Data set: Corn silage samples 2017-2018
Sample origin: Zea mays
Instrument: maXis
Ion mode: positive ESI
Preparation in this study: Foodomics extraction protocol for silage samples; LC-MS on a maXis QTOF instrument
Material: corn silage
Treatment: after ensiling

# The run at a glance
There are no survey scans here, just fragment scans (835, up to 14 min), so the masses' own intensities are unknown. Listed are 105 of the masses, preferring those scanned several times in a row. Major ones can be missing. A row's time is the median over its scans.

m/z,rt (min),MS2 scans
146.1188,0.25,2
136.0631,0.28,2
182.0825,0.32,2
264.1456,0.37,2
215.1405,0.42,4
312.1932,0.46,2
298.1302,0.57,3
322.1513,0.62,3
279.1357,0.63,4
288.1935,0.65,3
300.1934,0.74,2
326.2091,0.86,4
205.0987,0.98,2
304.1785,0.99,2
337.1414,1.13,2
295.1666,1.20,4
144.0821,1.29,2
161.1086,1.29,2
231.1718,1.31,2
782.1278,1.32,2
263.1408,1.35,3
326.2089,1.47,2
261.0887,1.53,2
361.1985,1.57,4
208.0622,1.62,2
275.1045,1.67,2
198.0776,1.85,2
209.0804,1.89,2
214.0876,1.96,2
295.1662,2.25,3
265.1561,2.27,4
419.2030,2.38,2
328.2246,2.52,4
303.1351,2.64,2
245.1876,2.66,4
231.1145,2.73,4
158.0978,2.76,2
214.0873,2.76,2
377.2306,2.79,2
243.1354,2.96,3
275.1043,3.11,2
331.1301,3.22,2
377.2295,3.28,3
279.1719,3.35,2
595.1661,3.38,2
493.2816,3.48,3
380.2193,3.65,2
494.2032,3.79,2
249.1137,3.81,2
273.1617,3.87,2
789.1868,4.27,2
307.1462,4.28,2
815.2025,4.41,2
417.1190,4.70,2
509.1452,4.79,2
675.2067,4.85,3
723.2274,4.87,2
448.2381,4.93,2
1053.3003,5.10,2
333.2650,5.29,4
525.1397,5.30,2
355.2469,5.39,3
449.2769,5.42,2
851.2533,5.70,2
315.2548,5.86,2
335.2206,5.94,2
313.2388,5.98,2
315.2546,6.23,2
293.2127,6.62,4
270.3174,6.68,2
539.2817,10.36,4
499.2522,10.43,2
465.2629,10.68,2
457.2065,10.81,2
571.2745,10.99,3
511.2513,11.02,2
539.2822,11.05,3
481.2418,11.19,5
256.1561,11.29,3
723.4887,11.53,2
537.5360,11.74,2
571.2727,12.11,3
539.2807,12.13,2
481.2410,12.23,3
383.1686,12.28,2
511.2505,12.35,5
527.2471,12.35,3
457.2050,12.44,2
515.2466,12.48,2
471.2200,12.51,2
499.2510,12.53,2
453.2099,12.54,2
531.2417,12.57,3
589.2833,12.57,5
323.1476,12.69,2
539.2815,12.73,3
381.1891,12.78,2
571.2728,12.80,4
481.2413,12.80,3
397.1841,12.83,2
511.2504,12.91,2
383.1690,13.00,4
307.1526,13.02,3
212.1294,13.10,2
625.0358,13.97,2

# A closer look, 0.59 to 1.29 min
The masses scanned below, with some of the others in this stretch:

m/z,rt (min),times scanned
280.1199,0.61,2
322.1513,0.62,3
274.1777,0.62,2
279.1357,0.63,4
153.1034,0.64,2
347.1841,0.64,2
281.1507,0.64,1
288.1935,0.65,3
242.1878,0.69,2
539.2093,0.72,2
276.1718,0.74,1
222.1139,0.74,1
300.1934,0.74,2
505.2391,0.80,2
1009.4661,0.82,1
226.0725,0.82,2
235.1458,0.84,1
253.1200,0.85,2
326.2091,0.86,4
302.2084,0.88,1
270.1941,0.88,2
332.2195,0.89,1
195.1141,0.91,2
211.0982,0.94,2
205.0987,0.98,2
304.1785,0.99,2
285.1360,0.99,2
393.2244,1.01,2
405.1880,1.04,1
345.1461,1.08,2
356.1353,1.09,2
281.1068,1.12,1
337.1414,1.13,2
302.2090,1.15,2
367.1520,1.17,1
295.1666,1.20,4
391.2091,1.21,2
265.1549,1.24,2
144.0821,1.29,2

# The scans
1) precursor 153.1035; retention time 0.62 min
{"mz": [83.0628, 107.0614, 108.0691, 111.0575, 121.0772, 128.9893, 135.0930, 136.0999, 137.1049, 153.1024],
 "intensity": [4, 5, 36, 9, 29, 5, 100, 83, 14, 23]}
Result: C8H13N2O+; most likely C8H12N2O as [M+H]+. No structure assigned. (p = 0.96). Class: Diazines.
Chance of each structure for C8H12N2O [M+H]+: 5-methyl-1-oxido-2-propan-2-ylpyrazin-1-ium, Cc1c[n+]([O-])c(C(C)C)cn1, p=0.07; 2-methyl-1-oxido-5-propan-2-ylpyrazin-1-ium, Cc1cnc(C(C)C)c[n+]1[O-], p=0.04; other, p=0.89

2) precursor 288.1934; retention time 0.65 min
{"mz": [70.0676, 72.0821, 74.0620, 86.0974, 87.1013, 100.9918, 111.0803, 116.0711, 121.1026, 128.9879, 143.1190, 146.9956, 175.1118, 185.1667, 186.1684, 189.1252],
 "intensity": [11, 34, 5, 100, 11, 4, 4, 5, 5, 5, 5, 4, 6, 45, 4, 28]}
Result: C13H26N3O4+; most likely C13H25N3O4 as [M+H]+. No structure assigned. (p = 0.93). Class: Polypeptides.
Chance of each structure for C13H25N3O4 [M+H]+: Ile-Val-Gly, CCC(C)C(N)C(=O)NC(C(=O)NCC(=O)O)C(C)C, p=0.43; Val-Ile-Gly, CCC(C)C(NC(=O)C(N)C(C)C)C(=O)NCC(=O)O, p=0.04; other, p=0.53

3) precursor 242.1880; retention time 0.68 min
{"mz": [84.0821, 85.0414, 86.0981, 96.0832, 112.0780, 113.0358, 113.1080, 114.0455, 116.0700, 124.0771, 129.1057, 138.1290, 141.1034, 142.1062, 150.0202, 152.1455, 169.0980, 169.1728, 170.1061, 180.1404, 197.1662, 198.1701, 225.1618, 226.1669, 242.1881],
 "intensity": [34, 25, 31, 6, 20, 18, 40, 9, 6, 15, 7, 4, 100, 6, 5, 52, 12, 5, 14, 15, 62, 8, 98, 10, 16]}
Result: C12H24N3O2+; most likely C12H23N3O2 as [M+H]+. No structure assigned. (p = 0.82).
Chance of each structure for C12H23N3O2 [M+H]+: 3-(4-aminobutyl)-6-(2-methylpropyl)piperazine-2,5-dione, CC(C)CC1NC(=O)C(CCCCN)NC1=O, p=0.25; 3-(4-aminobutyl)-6-[(2S)-butan-2-yl]piperazine-2,5-dione, CCC(C)C1NC(=O)C(CCCCN)NC1=O (in silico), p=0.06; other, p=0.69

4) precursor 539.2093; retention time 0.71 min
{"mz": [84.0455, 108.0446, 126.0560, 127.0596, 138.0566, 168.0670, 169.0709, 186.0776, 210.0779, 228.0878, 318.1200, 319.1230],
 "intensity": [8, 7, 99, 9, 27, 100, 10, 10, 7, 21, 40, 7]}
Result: C21H35N2O14+; most likely C21H34N2O14 as [M+H]+. No structure assigned. (p = 0.98). Class: Organooxygen compounds.
Chance of each structure for C21H34N2O14 [M+H]+: (DAG)(NAM)-None, CC(=O)NC1C(OC2C(CO)OC(O)C(NC(C)=O)C2OC(C)C(=O)O)OC(COC(C)=O)C(O)C1O, p=0.12; CC(=O)NC1C(O)OC(CO)C(OC2OC(COC(C)=O)C(O)C(OC(C)C(=O)O)C2NC(C)=O)C1O (in silico), p=0.08; (NAG)(DAM)-None, CC(=O)NC1C(OC2C(COC(C)=O)OC(O)C(NC(C)=O)C2OC(C)C(=O)O)OC(CO)C(O)C1O, p=0.05; other, p=0.75

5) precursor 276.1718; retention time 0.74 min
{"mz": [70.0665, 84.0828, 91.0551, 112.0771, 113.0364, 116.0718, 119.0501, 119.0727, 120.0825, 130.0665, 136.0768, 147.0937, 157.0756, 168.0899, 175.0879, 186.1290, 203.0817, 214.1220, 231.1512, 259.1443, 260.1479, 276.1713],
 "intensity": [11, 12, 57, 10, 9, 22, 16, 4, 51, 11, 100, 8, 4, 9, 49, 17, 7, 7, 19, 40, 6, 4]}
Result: The ion is C15H22N3O2+. (p = 1.00). Class: Carboxylic acids and derivatives.
Chance of each structure for C15H21N3O2 [M+H]+: 3-(4-aminobutyl)-6-benzylpiperazine-2,5-dione, NCCCCC1NC(=O)C(Cc2ccccc2)NC1=O, p=0.41; other, p=0.59

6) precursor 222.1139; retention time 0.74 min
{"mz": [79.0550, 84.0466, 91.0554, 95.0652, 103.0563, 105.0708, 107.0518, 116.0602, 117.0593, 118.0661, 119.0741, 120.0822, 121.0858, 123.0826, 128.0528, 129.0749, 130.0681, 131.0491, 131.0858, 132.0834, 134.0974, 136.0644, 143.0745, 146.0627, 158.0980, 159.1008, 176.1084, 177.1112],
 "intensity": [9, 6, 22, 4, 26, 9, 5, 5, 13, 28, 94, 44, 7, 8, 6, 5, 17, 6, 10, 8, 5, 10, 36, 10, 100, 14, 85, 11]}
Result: Mass differences fit CH2O2 to 176.1084, CH2O2 + H2O to 158.0980. [M+H]+ of C12H15NO3; best candidate, uncertain: 2-(2-oxopropylamino)-3-phenylpropanoic acid, CC(=O)CNC(Cc1ccccc1)C(=O)O. (p = 0.62). Class: Carboxylic acids and derivatives.
Chance of each structure for C12H15NO3 [M+H]+: 2-(2-oxopropylamino)-3-phenylpropanoic acid, CC(=O)CNC(Cc1ccccc1)C(=O)O, p=0.62; other, p=0.38

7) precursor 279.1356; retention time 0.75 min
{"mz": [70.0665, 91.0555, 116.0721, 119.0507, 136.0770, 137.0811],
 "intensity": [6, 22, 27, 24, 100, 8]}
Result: C14H18N2O4, [M+H]+: tyrosyl-proline or an isomer (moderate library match). NC(Cc1ccc(O)cc1)C(=O)N1CCCC1C(=O)O. Belongs to Organic acids and derivatives / Carboxylic acids and derivatives.

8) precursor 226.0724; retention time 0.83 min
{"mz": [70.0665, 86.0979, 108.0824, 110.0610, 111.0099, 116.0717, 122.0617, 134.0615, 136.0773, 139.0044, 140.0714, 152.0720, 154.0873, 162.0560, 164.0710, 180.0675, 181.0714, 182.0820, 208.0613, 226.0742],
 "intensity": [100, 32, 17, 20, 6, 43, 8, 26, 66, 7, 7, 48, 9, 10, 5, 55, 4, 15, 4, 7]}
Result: C10H12NO5+; most likely C10H11NO5 as [M+H]+. No structure assigned. (p = 0.87) Class: Carboxylic acids and derivatives.

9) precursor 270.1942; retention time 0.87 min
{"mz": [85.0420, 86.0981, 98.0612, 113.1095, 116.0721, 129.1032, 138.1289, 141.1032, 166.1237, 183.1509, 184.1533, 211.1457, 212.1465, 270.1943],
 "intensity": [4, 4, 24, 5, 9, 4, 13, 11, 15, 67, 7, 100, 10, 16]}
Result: C12H24N5O2+; most likely C12H23N5O2 as [M+H]+. No structure assigned. (p = 0.97). Class: Carboxylic acids and derivatives.
Chance of each structure for C12H23N5O2 [M+H]+: cyclo(L-Leu-Arg), CC(C)CC1NC(=O)C(CCCNC(=N)N)NC1=O, p=0.44; CCC(C)C1NC(=O)C(CCCNC(=N)N)NC1=O (in silico), p=0.07; other, p=0.49

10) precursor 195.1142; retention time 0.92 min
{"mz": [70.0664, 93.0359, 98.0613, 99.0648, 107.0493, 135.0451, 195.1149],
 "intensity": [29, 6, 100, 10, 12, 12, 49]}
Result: The ion is C10H15N2O2+. (p = 1.00)

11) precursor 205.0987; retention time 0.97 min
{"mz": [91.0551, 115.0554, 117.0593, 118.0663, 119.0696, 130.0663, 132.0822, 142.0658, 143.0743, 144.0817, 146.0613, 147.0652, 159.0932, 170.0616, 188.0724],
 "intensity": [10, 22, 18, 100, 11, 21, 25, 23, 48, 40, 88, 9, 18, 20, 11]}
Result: C11H12N2O2, seen as [M+H]+. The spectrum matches Tryptophan, NC(Cc1c[nH]c2ccccc12)C(=O)O (MSI level 2). Belongs to Organoheterocyclic compounds / Indoles and derivatives.

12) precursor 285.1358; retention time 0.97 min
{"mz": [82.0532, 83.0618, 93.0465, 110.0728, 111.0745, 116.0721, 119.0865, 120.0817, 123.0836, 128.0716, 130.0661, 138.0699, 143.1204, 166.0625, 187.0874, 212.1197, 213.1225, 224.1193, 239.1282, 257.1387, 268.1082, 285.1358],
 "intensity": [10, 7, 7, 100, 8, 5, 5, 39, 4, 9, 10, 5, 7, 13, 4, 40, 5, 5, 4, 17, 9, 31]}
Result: The ion is C15H17N4O2+. (p = 1.00). Class: Carboxylic acids and derivatives.
Chance of each structure: CYCLO(-HIS-PHE), O=C1NC(Cc2cnc[nH]2)C(=O)NC1Cc1ccccc1 as [M+H]+, p=0.49; Phe-his, NC(Cc1ccccc1)C(=O)NC(Cc1cnc[nH]1)C(=O)O as [M+H-H2O]+, p=0.14; other, p=0.37

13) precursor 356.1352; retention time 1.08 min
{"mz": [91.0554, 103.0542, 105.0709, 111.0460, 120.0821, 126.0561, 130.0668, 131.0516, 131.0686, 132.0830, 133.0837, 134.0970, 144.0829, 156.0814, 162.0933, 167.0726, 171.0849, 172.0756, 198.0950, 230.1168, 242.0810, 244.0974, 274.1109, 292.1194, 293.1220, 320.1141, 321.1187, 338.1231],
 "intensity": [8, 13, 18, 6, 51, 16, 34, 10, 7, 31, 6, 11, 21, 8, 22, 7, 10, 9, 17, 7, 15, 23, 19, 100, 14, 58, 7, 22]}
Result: C16H22NO8+; most likely C16H21NO8 as [M+H]+. No structure assigned. (p = 0.95). Class: Carboxylic acids and derivatives.
Chance of each structure for C16H21NO8 [M+H]+: COC1C(C(=O)NC(Cc2ccccc2)C(=O)O)OC(O)C(O)C1O (in silico), p=0.10; COC1C(O)OC(C(=O)NC(Cc2ccccc2)C(=O)O)C(O)C1O (in silico), p=0.03; other, p=0.87

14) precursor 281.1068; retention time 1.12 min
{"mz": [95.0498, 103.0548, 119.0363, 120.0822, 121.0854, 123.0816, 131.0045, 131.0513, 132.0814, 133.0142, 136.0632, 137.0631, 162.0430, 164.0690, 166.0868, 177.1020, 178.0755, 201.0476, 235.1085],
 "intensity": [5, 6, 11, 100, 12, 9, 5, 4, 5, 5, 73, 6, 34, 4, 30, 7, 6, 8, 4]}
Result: By mass alone: 132.0814 C9H10N+, 120.0822 C8H10N+, 103.0548 C8H7+. Often a marker: 120.0822 (phenylalanine immonium); isomers are possible.

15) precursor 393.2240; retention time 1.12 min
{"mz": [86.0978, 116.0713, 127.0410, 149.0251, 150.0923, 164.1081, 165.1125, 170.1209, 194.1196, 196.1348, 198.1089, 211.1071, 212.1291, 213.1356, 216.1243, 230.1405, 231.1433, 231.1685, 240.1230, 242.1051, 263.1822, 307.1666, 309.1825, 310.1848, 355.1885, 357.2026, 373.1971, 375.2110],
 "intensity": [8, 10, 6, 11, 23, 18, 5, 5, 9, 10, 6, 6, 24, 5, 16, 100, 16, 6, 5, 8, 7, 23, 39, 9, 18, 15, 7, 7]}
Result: Mass differences fit 2 H2O to 357.2026. C17H33N2O8+; most likely C17H32N2O8 as [M+H]+. No structure assigned. (p = 0.89) Class: Carboxylic acids and derivatives.

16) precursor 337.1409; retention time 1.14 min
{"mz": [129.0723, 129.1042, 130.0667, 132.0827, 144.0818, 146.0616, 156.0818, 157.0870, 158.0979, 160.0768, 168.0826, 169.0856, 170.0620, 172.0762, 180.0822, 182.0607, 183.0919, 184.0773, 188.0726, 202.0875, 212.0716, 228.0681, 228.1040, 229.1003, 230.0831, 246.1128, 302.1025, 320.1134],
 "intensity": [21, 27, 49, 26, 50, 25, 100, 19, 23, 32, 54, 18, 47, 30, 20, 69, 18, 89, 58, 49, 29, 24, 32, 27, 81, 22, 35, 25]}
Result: C16H21N2O6+; most likely C16H20N2O6 as [M+H]+. No structure assigned. (p = 0.98).
Chance of each structure for C16H20N2O6 [M+H]+: O=C(O)C1Cc2c([nH]c3ccccc23)C(C(O)C(O)C(O)CO)N1, p=0.08; NC(Cc1c(C2OC(CO)C(O)C2O)[nH]c2ccccc12)C(=O)O (in silico), p=0.06; NC(Cc1c(C2OCC(O)C(O)C2O)[nH]c2ccccc12)C(=O)O, p=0.04; other, p=0.82

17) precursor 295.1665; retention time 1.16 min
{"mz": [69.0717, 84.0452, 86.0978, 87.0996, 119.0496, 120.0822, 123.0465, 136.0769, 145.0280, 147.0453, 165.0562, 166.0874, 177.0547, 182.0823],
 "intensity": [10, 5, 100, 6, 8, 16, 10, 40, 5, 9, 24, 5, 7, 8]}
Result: [M+H]+ of C15H22N2O4; a weak lead is H-Leu-Tyr-OH, CC(C)CC(N)C(=O)NC(Cc1ccc(O)cc1)C(=O)O or something close to it. (p = 0.55) Class: Carboxylic acids and derivatives.

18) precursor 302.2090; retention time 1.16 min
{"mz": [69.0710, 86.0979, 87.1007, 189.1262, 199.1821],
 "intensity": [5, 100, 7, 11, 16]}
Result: C14H28N3O4+; most likely C14H27N3O4 as [M+H]+. No structure assigned. (p = 0.95)

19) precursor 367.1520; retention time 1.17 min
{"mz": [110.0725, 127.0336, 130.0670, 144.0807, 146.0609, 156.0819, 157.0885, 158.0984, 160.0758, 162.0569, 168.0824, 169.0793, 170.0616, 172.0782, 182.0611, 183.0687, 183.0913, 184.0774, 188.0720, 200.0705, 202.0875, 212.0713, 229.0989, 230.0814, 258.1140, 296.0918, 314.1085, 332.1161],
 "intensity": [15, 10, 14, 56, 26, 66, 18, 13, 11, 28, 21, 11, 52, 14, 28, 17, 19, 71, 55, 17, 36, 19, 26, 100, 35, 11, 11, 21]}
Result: The ion is C17H23N2O7+. (p = 1.00)

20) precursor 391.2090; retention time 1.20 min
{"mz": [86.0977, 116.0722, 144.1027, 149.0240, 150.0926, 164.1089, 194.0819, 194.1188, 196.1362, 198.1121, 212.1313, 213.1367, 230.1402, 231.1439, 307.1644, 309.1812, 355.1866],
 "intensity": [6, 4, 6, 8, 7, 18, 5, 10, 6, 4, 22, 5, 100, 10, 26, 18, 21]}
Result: C17H31N2O8+; most likely C17H30N2O8 as [M+H]+. No structure assigned. (p = 0.91). Class: Carboxylic acids and derivatives.
Chance of each structure for C17H30N2O8 [M+H]+: CC(C)CC(NCC(=O)C(O)C(O)C(O)CO)C(=O)N1CCCC1C(=O)O (in silico), p=0.17; CCC(C)C(NCC(=O)C(O)C(O)C(O)CO)C(=O)N1CCCC1C(=O)O (in silico), p=0.03; other, p=0.80

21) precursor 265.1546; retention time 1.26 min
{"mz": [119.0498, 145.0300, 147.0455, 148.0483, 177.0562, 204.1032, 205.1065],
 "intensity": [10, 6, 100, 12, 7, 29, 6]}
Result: [M+H]+ of C14H20N2O3; best candidate, uncertain: Feruloylputrescine, COc1cc(C=CC(=O)NCCCCN)ccc1O. A better scan would help confirm this. (p = 0.53).
Chance of each structure for C14H20N2O3 [M+H]+: Feruloylputrescine, COc1cc(C=CC(=O)NCCCCN)ccc1O, p=0.53; COc1ccc(C=CC(=O)NCCCCN)cc1O, p=0.08; other, p=0.39

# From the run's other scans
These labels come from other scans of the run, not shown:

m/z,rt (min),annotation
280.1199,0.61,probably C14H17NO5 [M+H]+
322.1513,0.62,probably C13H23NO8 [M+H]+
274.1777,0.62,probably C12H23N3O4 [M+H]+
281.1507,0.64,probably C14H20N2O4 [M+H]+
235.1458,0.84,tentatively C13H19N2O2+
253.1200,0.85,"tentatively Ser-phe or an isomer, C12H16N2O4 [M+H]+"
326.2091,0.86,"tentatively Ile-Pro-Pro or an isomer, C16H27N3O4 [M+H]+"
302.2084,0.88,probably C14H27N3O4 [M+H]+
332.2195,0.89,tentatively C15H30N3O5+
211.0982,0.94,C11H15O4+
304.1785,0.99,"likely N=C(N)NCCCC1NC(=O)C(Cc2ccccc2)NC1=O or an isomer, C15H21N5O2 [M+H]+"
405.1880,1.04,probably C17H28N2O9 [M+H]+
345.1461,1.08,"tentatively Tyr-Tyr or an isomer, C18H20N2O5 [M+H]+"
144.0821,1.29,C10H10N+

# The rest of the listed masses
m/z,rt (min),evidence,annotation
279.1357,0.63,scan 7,"tentatively tyrosyl-proline or an isomer, C14H18N2O4 [M+H]+"
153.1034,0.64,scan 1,probably C8H12N2O [M+H]+
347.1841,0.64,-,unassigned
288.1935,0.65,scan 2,probably C13H25N3O4 [M+H]+
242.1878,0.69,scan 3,probably C12H23N3O2 [M+H]+
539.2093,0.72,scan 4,probably C21H34N2O14 [M+H]+
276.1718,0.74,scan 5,C15H22N3O2+
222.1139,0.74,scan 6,"tentatively 2-(2-oxopropylamino)-3-phenylpropanoic acid, C12H15NO3 [M+H]+"
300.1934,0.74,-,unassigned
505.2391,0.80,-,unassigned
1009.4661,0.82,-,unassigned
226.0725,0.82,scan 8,probably C10H11NO5 [M+H]+
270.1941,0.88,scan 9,probably C12H23N5O2 [M+H]+
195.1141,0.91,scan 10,C10H15N2O2+
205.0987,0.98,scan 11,"putatively Tryptophan, C11H12N2O2 [M+H]+"
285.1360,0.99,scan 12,C15H17N4O2+
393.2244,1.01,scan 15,probably C17H32N2O8 [M+H]+
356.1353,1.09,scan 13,probably C16H21NO8 [M+H]+
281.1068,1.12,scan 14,unassigned
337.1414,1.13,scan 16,probably C16H20N2O6 [M+H]+
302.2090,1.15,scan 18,probably C14H27N3O4 [M+H]+
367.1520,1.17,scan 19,C17H23N2O7+
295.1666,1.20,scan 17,"tentatively H-Leu-Tyr-OH or an isomer, C15H22N2O4 [M+H]+"
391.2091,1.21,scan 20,probably C17H30N2O8 [M+H]+
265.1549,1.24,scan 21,"tentatively Feruloylputrescine, C14H20N2O3 [M+H]+"